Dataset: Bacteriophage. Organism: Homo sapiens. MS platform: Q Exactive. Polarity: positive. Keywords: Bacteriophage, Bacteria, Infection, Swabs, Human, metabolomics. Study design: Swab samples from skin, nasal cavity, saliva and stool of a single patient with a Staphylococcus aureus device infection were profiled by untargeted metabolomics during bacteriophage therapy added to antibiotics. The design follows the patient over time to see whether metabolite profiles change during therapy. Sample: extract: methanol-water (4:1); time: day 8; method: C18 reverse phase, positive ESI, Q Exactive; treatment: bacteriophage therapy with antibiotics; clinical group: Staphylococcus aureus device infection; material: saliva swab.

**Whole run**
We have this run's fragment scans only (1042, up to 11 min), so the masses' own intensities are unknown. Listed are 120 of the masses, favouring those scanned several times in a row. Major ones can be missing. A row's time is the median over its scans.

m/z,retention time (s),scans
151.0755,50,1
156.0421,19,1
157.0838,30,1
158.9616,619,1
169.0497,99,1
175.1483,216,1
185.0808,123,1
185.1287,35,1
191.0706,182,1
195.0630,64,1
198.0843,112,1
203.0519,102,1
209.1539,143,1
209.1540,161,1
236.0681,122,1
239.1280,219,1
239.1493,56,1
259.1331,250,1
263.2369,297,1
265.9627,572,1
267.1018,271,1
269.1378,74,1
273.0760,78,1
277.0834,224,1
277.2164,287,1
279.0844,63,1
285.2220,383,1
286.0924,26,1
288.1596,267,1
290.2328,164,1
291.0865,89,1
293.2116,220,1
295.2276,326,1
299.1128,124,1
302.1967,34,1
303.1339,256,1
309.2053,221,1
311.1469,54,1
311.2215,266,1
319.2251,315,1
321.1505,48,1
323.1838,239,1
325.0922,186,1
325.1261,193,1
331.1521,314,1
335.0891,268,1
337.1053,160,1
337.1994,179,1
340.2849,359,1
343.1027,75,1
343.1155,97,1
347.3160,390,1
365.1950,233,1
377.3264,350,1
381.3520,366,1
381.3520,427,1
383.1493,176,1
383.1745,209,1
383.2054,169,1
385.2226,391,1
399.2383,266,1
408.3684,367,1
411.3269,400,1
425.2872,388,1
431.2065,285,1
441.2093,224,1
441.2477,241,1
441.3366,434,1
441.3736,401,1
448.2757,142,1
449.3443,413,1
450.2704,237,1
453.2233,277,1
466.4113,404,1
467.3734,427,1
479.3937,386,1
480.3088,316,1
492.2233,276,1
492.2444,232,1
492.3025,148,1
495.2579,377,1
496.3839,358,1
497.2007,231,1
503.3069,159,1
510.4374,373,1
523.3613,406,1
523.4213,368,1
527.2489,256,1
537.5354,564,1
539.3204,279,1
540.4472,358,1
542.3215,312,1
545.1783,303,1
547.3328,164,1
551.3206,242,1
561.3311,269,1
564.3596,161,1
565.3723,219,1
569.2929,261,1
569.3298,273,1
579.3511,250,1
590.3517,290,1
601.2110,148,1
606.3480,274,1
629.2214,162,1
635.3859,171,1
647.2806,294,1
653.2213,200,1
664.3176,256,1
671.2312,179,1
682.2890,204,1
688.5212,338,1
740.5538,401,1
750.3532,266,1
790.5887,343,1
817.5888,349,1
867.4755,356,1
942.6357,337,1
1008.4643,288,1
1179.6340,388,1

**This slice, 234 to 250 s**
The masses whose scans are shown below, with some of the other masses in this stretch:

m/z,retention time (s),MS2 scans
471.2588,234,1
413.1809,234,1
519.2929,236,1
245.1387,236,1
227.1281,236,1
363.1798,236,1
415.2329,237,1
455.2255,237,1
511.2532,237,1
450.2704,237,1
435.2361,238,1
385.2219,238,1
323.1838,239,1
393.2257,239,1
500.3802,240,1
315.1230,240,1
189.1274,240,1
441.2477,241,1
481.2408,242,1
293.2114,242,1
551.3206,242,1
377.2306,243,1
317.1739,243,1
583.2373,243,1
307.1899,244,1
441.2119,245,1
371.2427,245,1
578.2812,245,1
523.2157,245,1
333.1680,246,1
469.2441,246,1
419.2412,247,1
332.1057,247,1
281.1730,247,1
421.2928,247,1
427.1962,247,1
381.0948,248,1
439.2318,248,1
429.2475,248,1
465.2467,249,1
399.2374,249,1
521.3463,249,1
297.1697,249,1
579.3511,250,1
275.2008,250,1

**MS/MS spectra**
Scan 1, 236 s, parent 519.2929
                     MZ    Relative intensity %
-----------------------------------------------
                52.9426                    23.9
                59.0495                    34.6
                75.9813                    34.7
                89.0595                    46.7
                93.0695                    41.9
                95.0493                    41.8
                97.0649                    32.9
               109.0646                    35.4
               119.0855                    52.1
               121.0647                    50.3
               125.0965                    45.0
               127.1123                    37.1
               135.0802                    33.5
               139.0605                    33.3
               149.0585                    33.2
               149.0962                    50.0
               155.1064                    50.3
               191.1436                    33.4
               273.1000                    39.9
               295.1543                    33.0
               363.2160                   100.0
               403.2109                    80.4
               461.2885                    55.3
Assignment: By mass alone: 149.0962 C10H13O+, 127.1123 C8H15O+, 125.0965 C8H13O+, 121.0647 C8H9O+, 119.0855 C9H11+, 109.0646 C7H9O+, 97.0649 C6H9O+, 95.0493 C6H7O+, 93.0695 C7H9+, 89.0595 C4H9O2+, 59.0495 C3H7O+. Possible markers: 89.0595 (polyethylene glycol unit). Candidate ion formulas, none certain: C27H44NaO8+, score 0.22. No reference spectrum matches.

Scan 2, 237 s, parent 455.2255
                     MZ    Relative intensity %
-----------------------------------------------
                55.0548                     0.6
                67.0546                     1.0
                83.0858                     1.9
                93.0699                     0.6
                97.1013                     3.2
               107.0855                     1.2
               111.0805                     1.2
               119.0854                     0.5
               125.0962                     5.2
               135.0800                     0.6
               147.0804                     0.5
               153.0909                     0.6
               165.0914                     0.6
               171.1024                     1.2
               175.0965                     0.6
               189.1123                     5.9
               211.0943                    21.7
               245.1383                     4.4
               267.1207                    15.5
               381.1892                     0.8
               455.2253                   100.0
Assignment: Best ion formula, uncertain: C21H36NaO9+.
Annotated peaks:
- m/z 67.0546 C5H7+
- m/z 83.0858 C6H11+
- m/z 97.1013 C7H13+
- m/z 107.0855 C8H11+
- m/z 111.0805 C7H11O+
- m/z 125.0962 C8H13O+
- m/z 171.1024 C9H15O3+
- m/z 189.1123 C9H17O4+
- m/z 211.0943 C9H16NaO4+
- m/z 245.1383 C12H21O5+
- m/z 267.1207 C12H20NaO5+
- m/z 455.2253 C21H36NaO9+ precursor

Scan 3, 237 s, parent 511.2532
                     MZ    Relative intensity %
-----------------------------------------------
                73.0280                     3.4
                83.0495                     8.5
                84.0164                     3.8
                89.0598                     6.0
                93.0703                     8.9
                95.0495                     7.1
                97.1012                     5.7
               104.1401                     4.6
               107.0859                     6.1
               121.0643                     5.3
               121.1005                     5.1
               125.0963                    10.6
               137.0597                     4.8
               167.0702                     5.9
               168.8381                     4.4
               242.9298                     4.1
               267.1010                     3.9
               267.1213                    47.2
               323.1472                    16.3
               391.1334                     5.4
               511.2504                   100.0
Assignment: Best ion formula, uncertain: C24H40NaO10+. A better scan would help confirm this.
Annotated peaks:
- m/z 73.0280 C3H5O2+
- m/z 83.0495 C5H7O+
- m/z 89.0598 C4H9O2+
- m/z 93.0703 C7H9+
- m/z 95.0495 C6H7O+
- m/z 97.1012 C7H13+
- m/z 107.0859 C8H11+
- m/z 121.0643 C8H9O+
- m/z 121.1005 C9H13+
- m/z 125.0963 C8H13O+
- m/z 137.0597 C8H9O2+
- m/z 167.0702 C9H11O3+
- m/z 267.1010 C17H15O3+
- m/z 267.1213 C12H20NaO5+
- m/z 323.1472 C15H24NaO6+
- m/z 511.2504 C24H40NaO10+ precursor

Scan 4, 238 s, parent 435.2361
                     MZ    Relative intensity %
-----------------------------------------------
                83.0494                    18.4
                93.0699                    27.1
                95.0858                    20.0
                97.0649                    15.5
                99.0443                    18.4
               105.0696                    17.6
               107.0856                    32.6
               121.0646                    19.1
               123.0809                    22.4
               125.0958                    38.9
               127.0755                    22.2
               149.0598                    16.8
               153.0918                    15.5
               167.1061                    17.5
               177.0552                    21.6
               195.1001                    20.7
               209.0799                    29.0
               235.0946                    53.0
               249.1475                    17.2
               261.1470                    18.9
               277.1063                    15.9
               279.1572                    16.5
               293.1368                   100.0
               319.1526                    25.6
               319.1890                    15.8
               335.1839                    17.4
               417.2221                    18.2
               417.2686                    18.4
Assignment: Best ion formula, uncertain: C22H36NaO7+.
Annotated peaks:
- m/z 83.0494 C5H7O+
- m/z 93.0699 C7H9+
- m/z 95.0858 C7H11+
- m/z 97.0649 C6H9O+
- m/z 99.0443 C5H7O2+
- m/z 105.0696 C8H9+
- m/z 107.0856 C8H11+
- m/z 121.0646 C8H9O+
- m/z 123.0809 C8H11O+
- m/z 125.0958 C8H13O+
- m/z 127.0755 C7H11O2+
- m/z 149.0598 C9H9O2+
- m/z 153.0918 C9H13O2+
- m/z 167.1061 C10H15O2+
- m/z 177.0552 C10H9O3+
- m/z 195.1001 C9H16NaO3+
- m/z 235.0946 C11H16NaO4+
- m/z 249.1475 C13H22NaO3+
- m/z 261.1470 C14H22NaO3+
- m/z 279.1572 C14H24NaO4+
- m/z 293.1368 C14H22NaO5+
- m/z 319.1526 C16H24NaO5+
- m/z 319.1890 C17H28NaO4+
- m/z 335.1839 C17H28NaO5+

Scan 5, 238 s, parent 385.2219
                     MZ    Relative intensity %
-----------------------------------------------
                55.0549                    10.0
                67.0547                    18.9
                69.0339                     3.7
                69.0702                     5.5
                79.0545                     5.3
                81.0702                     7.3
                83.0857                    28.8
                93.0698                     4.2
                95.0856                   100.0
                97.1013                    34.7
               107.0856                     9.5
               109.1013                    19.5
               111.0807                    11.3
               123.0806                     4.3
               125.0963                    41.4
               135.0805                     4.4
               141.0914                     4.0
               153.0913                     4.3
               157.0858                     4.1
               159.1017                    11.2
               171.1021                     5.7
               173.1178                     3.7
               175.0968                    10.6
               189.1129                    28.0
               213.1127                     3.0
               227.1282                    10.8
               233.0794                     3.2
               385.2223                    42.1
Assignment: Candidate ion formulas, none certain: C20H33O7+, score 0.83. Under C20H33O7+: assigned ions: 227.1282 C12H19O4+, 189.1129 C9H17O4+, 175.0968 C8H15O4+, 171.1021 C9H15O3+, 159.1017 C8H15O3+, 157.0858 C8H13O3+, 153.0913 C9H13O2+, 141.0914 C8H13O2+, 135.0805 C9H11O+, 125.0963 C8H13O+, 123.0806 C8H11O+, 111.0807 C7H11O+, 109.1013 C8H13+, 107.0856 C8H11+, 97.1013 C7H13+, 95.0856 C7H11+, 93.0698 C7H9+, 83.0857 C6H11+, 81.0702 C6H9+, 79.0545 C6H7+, 69.0702 C5H9+, 67.0547 C5H7+, 55.0549 C4H7+. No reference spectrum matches.

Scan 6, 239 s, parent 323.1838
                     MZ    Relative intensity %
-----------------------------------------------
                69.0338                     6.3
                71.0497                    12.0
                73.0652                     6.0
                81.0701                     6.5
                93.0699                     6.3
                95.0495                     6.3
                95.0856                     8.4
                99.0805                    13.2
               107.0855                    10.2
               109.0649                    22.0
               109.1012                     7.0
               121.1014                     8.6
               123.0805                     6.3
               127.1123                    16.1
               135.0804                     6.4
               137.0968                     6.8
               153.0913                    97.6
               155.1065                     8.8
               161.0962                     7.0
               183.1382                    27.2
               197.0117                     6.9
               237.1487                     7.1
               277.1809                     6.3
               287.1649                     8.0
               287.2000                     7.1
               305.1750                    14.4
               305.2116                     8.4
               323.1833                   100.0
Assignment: By mass alone: 155.1065 C9H15O2+, 137.0968 C9H13O+, 135.0804 C9H11O+, 127.1123 C8H15O+, 123.0805 C8H11O+, 121.1014 C9H13+, 109.1012 C8H13+, 109.0649 C7H9O+, 107.0855 C8H11+, 99.0805 C6H11O+, 95.0856 C7H11+, 95.0495 C6H7O+, 93.0699 C7H9+, 81.0701 C6H9+, 73.0652 C4H9O+, 71.0497 C4H7O+, 69.0338 C4H5O+. No formula scored well. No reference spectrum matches.

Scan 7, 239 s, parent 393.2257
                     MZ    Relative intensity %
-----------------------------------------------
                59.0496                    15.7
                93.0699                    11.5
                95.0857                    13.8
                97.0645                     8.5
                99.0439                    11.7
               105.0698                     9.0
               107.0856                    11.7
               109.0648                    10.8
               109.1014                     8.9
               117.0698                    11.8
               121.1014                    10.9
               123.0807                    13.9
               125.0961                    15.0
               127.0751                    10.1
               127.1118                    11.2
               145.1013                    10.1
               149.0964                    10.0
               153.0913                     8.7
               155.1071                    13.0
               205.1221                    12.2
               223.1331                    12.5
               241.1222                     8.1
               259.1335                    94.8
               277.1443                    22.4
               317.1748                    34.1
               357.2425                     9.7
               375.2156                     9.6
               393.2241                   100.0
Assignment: Best ion formula, uncertain: C20H34NaO6+. This ion alone may not settle the call.
Annotated peaks:
- m/z 59.0496 C3H7O+
- m/z 93.0699 C7H9+
- m/z 95.0857 C7H11+
- m/z 97.0645 C6H9O+
- m/z 99.0439 C5H7O2+
- m/z 105.0698 C8H9+
- m/z 107.0856 C8H11+
- m/z 109.0648 C7H9O+
- m/z 109.1014 C8H13+
- m/z 117.0698 C9H9+
- m/z 121.1014 C9H13+
- m/z 123.0807 C8H11O+
- m/z 125.0961 C8H13O+
- m/z 127.0751 C7H11O2+
- m/z 127.1118 C8H15O+
- m/z 145.1013 C11H13+
- m/z 149.0964 C10H13O+
- m/z 153.0913 C9H13O2+
- m/z 155.1071 C9H15O2+
- m/z 205.1221 C13H17O2+
- m/z 223.1331 C13H19O3+
- m/z 375.2156 C20H32NaO5+ (H2O lost)
- m/z 393.2241 C20H34NaO6+ precursor

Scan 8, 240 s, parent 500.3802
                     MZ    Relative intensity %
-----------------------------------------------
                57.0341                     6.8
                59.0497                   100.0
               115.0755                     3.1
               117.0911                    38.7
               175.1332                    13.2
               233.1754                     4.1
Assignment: Likely PPG (8), CC(O)COC(C)COC(C)COC(C)COC(C)COC(C)COC(C)COC(C)CO (C24H50O9, [M+NH4]+). Class: Organooxygen compounds.
Annotated peaks:
- m/z 57.0341 C3H5O+
- m/z 59.0497 C3H7O+
- m/z 117.0911 C6H13O2+
- m/z 175.1332 C9H19O3+
- m/z 233.1754 C12H25O4+
Possible structures for C24H50O9 [M+NH4]+ (probability):
- PPG (8), CC(O)COC(C)COC(C)COC(C)COC(C)COC(C)COC(C)COC(C)CO 72%
- CC(O)COC(C)COC(C)COC(C)COCC(C)OCC(C)OCC(C)OCC(C)O 6%
- none of these 22%

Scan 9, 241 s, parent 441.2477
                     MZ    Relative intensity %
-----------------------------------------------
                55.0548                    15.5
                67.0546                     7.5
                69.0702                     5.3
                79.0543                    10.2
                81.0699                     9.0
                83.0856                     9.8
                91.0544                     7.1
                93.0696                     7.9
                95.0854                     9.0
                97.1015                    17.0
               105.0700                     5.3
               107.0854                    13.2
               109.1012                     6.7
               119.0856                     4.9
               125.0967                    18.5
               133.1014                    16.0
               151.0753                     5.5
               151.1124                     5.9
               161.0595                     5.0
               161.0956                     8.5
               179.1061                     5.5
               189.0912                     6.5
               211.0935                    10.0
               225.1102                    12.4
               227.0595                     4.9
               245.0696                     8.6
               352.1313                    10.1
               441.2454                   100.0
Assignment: Best ion formula, uncertain: C21H38NaO8+. This ion alone may not settle the call.
Annotated peaks:
- m/z 55.0548 C4H7+
- m/z 67.0546 C5H7+
- m/z 69.0702 C5H9+
- m/z 79.0543 C6H7+
- m/z 81.0699 C6H9+
- m/z 83.0856 C6H11+
- m/z 91.0544 C7H7+
- m/z 93.0696 C7H9+
- m/z 95.0854 C7H11+
- m/z 97.1015 C7H13+
- m/z 105.0700 C8H9+
- m/z 107.0854 C8H11+
- m/z 109.1012 C8H13+
- m/z 119.0856 C9H11+
- m/z 125.0967 C8H13O+
- m/z 133.1014 C10H13+
- m/z 151.0753 C9H11O2+
- m/z 151.1124 C10H15O+
- m/z 161.0595 C10H9O2+
- m/z 161.0956 C11H13O+
- m/z 179.1061 C11H15O2+
- m/z 189.0912 C12H13O2+
- m/z 211.0935 C9H16NaO4+
- m/z 225.1102 C10H18NaO4+
- m/z 441.2454 C21H38NaO8+ precursor

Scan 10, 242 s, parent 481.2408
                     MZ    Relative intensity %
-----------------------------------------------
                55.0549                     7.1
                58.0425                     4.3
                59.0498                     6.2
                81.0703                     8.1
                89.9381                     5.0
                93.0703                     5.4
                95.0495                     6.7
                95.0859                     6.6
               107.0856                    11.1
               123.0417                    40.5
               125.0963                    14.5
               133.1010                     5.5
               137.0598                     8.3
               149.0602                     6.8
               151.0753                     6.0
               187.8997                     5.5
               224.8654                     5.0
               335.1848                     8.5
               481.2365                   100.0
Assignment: By mass alone: 133.1010 C10H13+, 125.0963 C8H13O+, 107.0856 C8H11+, 95.0859 C7H11+, 95.0495 C6H7O+, 93.0703 C7H9+, 81.0703 C6H9+, 59.0498 C3H7O+, 55.0549 C4H7+. Candidate ion formulas, none certain: C23H38NaO9+, score 0.45. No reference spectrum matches.

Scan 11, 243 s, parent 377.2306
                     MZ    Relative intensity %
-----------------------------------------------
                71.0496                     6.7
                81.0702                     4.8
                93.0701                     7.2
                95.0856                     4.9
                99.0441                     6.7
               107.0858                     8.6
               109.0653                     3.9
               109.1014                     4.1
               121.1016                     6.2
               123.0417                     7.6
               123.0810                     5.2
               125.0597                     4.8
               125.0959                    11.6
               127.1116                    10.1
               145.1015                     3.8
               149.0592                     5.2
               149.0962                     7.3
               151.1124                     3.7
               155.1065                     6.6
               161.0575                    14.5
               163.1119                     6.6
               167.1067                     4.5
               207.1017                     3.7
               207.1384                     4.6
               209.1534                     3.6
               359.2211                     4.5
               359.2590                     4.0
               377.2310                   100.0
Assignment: Mass differences fit H2O to 359.2211. By mass alone: 163.1119 C11H15O+, 151.1124 C10H15O+, 149.0962 C10H13O+, 145.1015 C11H13+, 127.1116 C8H15O+, 125.0597 C7H9O2+, 123.0810 C8H11O+, 121.1016 C9H13+, 109.1014 C8H13+, 109.0653 C7H9O+, 107.0858 C8H11+, 99.0441 C5H7O2+, 95.0856 C7H11+, 93.0701 C7H9+, 81.0702 C6H9+, 71.0496 C4H7O+. Candidate ion formulas, none certain: C20H34NaO5+, score 0.33. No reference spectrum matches.

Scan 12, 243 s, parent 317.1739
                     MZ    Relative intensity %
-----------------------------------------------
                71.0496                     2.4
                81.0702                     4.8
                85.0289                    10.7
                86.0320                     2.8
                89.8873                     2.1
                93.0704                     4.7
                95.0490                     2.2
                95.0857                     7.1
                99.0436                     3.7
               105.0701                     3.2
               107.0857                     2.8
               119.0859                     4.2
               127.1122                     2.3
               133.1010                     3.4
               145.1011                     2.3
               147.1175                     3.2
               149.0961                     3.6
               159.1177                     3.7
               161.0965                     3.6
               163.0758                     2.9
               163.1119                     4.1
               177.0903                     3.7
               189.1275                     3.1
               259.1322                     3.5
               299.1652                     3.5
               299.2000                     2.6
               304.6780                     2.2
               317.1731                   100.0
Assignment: Candidate ion formulas, none certain: C19H25O4+, score 0.74. Under C19H25O4+: peaks explained: 299.1652 C19H23O3+, 189.1275 C13H17O+, 177.0903 C11H13O2+, 163.1119 C11H15O+, 163.0758 C10H11O2+, 161.0965 C11H13O+, 159.1177 C12H15+, 149.0961 C10H13O+, 147.1175 C11H15+, 145.1011 C11H13+, 133.1010 C10H13+, 127.1122 C8H15O+, 119.0859 C9H11+, 107.0857 C8H11+, 105.0701 C8H9+, 99.0436 C5H7O2+, 95.0857 C7H11+, 95.0490 C6H7O+, 93.0704 C7H9+, 85.0289 C4H5O2+, 81.0702 C6H9+, 71.0496 C4H7O+. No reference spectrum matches.

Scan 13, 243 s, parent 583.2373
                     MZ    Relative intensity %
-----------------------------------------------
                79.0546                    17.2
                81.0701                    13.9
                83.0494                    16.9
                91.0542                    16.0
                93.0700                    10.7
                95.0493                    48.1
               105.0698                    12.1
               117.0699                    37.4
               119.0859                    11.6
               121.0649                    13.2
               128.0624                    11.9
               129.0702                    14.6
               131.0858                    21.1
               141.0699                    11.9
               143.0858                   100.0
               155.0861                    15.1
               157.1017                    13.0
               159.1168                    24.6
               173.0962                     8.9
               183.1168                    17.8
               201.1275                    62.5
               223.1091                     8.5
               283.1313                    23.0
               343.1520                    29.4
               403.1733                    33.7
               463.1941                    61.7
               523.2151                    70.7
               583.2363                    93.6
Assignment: Best ion formula, uncertain: C26H40NaO13+.
Annotated peaks:
- m/z 79.0546 C6H7+
- m/z 81.0701 C6H9+
- m/z 83.0494 C5H7O+
- m/z 91.0542 C7H7+
- m/z 93.0700 C7H9+
- m/z 95.0493 C6H7O+
- m/z 105.0698 C8H9+
- m/z 117.0699 C9H9+
- m/z 119.0859 C9H11+
- m/z 121.0649 C8H9O+
- m/z 128.0624 C10H8+•
- m/z 129.0702 C10H9+
- m/z 131.0858 C10H11+
- m/z 141.0699 C11H9+
- m/z 143.0858 C11H11+
- m/z 155.0861 C12H11+
- m/z 157.1017 C12H13+
- m/z 159.1168 C12H15+
- m/z 173.0962 C12H13O+
- m/z 183.1168 C14H15+
- m/z 201.1275 C14H17O+
- m/z 223.1091 C14H16NaO+
- m/z 283.1313 C16H20NaO3+
- m/z 343.1520 C18H24NaO5+
- m/z 403.1733 C20H28NaO7+
- m/z 463.1941 C22H32NaO9+
- m/z 523.2151 C24H36NaO11+ (C2H4O2 lost)
- m/z 583.2363 C26H40NaO13+ precursor

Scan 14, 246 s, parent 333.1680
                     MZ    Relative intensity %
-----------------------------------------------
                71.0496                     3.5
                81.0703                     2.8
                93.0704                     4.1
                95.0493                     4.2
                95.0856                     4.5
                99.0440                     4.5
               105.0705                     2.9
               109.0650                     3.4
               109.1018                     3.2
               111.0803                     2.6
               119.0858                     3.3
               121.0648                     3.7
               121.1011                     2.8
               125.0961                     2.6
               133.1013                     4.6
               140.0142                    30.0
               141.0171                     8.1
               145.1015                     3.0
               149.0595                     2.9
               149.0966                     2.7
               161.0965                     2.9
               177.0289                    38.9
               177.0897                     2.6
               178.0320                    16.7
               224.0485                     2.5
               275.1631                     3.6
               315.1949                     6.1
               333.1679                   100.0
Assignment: Best ion formula, uncertain: C17H26NaO5+. A better scan would help confirm this.

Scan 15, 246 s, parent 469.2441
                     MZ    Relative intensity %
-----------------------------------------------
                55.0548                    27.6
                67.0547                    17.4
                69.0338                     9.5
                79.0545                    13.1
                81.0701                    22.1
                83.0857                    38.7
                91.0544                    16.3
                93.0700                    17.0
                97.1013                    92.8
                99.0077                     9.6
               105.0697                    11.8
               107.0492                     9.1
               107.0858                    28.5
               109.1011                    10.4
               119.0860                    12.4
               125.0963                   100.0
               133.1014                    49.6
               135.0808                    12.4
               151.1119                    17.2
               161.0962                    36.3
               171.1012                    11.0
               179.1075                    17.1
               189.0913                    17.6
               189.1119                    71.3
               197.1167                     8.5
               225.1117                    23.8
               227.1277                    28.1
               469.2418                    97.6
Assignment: Best ion formula, uncertain: C24H37O9+.
Annotated peaks:
- m/z 55.0548 C4H7+
- m/z 67.0547 C5H7+
- m/z 69.0338 C4H5O+
- m/z 79.0545 C6H7+
- m/z 81.0701 C6H9+
- m/z 83.0857 C6H11+
- m/z 91.0544 C7H7+
- m/z 93.0700 C7H9+
- m/z 97.1013 C7H13+
- m/z 99.0077 C4H3O3+
- m/z 105.0697 C8H9+
- m/z 107.0492 C7H7O+
- m/z 107.0858 C8H11+
- m/z 109.1011 C8H13+
- m/z 119.0860 C9H11+
- m/z 125.0963 C8H13O+
- m/z 133.1014 C10H13+
- m/z 135.0808 C9H11O+
- m/z 151.1119 C10H15O+
- m/z 161.0962 C11H13O+
- m/z 171.1012 C9H15O3+
- m/z 179.1075 C11H15O2+
- m/z 189.0913 C12H13O2+
- m/z 189.1119 C9H17O4+
- m/z 197.1167 C11H17O3+
- m/z 225.1117 C12H17O4+
- m/z 227.1277 C12H19O4+
- m/z 469.2418 C24H37O9+ precursor

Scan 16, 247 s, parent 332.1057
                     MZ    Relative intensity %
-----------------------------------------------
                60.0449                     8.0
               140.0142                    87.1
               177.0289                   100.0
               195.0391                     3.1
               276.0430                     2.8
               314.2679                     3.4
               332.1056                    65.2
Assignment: Best ion formula, uncertain: C12H24NNaO4PS+.
Annotated peaks:
- m/z 60.0449 C2H6NO+
- m/z 177.0289 C4H11NaO4P+
- m/z 332.1056 C12H24NNaO4PS+ precursor

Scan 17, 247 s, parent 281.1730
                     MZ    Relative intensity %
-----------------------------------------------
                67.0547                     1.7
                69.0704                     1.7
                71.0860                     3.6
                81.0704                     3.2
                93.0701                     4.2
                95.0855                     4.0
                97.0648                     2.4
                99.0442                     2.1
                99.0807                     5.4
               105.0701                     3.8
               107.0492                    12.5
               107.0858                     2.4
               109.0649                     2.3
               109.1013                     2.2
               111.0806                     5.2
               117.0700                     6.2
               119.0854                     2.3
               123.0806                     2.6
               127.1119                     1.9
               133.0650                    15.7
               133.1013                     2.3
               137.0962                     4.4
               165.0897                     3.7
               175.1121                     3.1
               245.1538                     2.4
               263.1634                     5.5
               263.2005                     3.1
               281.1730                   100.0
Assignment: Mass differences fit H2O to 263.1634. By mass alone: 137.0962 C9H13O+, 133.1013 C10H13+, 127.1119 C8H15O+, 123.0806 C8H11O+, 119.0854 C9H11+, 117.0700 C9H9+, 111.0806 C7H11O+, 109.1013 C8H13+, 109.0649 C7H9O+, 107.0492 C7H7O+, 99.0807 C6H11O+, 99.0442 C5H7O2+, 97.0648 C6H9O+, 95.0855 C7H11+, 81.0704 C6H9+, 71.0860 C5H11+, 69.0704 C5H9+, 67.0547 C5H7+. Candidate ion formulas, none certain: C10H26N4O3P+, score 0.20; C14H26NaO4+, score 0.08. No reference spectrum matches.

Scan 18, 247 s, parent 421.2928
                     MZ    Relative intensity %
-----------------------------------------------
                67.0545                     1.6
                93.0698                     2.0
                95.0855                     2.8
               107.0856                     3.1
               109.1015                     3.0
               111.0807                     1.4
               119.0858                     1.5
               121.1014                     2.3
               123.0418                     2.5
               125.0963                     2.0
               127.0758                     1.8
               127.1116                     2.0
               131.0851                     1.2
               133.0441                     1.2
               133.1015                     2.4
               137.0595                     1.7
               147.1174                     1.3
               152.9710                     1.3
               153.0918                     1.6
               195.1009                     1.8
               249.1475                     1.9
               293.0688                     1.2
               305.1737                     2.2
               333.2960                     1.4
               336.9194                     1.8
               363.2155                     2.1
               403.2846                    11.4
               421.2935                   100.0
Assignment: By mass alone: 153.0918 C9H13O2+, 147.1174 C11H15+, 133.1015 C10H13+, 127.0758 C7H11O2+, 125.0963 C8H13O+, 121.1014 C9H13+, 119.0858 C9H11+, 111.0807 C7H11O+, 109.1015 C8H13+, 107.0856 C8H11+, 95.0855 C7H11+, 93.0698 C7H9+, 67.0545 C5H7+. No formula scored well. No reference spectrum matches.

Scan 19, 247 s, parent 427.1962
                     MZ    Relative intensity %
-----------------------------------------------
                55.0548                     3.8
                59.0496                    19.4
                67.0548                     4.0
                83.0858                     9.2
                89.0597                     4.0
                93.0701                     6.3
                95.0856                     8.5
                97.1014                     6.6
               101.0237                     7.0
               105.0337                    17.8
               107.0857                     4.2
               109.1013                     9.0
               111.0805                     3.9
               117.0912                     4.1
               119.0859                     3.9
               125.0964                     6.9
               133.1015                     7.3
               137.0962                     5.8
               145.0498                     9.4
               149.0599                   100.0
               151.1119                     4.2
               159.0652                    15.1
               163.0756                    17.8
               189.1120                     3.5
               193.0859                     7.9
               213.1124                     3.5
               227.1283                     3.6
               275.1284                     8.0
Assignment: Best ion formula, uncertain: C21H31O9+. This ion alone may not settle the call.
Annotated peaks:
- m/z 59.0496 C3H7O+
- m/z 67.0548 C5H7+
- m/z 83.0858 C6H11+
- m/z 89.0597 C4H9O2+
- m/z 93.0701 C7H9+
- m/z 95.0856 C7H11+
- m/z 97.1014 C7H13+
- m/z 101.0237 C4H5O3+
- m/z 105.0337 C7H5O+
- m/z 107.0857 C8H11+
- m/z 109.1013 C8H13+
- m/z 117.0912 C6H13O2+
- m/z 125.0964 C8H13O+
- m/z 133.1015 C10H13+
- m/z 137.0962 C9H13O+
- m/z 145.0498 C6H9O4+
- m/z 149.0599 C9H9O2+
- m/z 151.1119 C10H15O+
- m/z 159.0652 C7H11O4+
- m/z 163.0756 C10H11O2+
- m/z 193.0859 C11H13O3+
- m/z 275.1284 C16H19O4+

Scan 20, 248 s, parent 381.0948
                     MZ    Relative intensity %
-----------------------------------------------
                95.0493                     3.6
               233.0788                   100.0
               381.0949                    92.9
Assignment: Best ion formula, uncertain: C19H18NaO7+. A better scan would help confirm this.
Annotated peaks:
- m/z 233.0788 C11H14NaO4+
- m/z 381.0949 C19H18NaO7+ precursor

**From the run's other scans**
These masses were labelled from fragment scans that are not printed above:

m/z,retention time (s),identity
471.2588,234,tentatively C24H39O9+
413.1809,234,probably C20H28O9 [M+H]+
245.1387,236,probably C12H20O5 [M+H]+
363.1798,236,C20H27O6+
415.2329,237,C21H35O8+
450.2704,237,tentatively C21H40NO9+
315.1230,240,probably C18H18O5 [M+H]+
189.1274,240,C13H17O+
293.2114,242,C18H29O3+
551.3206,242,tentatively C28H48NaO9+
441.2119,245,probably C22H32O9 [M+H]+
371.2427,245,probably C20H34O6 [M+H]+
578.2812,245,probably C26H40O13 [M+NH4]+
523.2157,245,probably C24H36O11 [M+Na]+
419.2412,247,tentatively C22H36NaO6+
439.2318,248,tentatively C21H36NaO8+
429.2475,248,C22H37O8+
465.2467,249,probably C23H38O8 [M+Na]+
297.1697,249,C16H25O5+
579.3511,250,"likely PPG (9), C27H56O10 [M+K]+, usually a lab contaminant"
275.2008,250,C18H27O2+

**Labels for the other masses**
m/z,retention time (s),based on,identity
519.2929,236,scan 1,unlabelled
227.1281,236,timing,probably [M+H-H2O]+ of the molecule that gives 245.1387 (C12H20O5)
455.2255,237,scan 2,tentatively C21H36NaO9+
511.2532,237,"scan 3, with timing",probably [2M+Na]+ of the molecule that gives 245.1387 (C12H20O5)
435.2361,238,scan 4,tentatively C22H36NaO7+
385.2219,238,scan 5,unlabelled
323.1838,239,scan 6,unlabelled
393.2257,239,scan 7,tentatively C20H34NaO6+
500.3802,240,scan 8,"likely PPG (8), C24H50O9 [M+NH4]+, usually a lab contaminant"
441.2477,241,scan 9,tentatively C21H38NaO8+
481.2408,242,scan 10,unlabelled
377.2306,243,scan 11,unlabelled
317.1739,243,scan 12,unlabelled
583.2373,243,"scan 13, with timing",probably [M+Na]+ of the molecule that gives 578.2812 (C26H40O13)
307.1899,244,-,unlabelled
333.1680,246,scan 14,tentatively C17H26NaO5+
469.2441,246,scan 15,tentatively C24H37O9+
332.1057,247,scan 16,tentatively C12H24NNaO4PS+
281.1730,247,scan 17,unlabelled
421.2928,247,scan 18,unlabelled
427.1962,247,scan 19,tentatively C21H31O9+
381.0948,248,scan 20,tentatively C19H18NaO7+
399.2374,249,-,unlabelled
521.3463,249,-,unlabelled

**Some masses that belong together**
- At 236 s, 3 masses probably come from one molecule, C12H20O5: 245.1387 [M+H]+, 227.1281 [M+H-H2O]+ and 511.2532 [2M+Na]+.
- At 245 s, 2 masses probably come from one molecule, C26H40O13: 578.2812 [M+NH4]+ and 583.2373 [M+Na]+.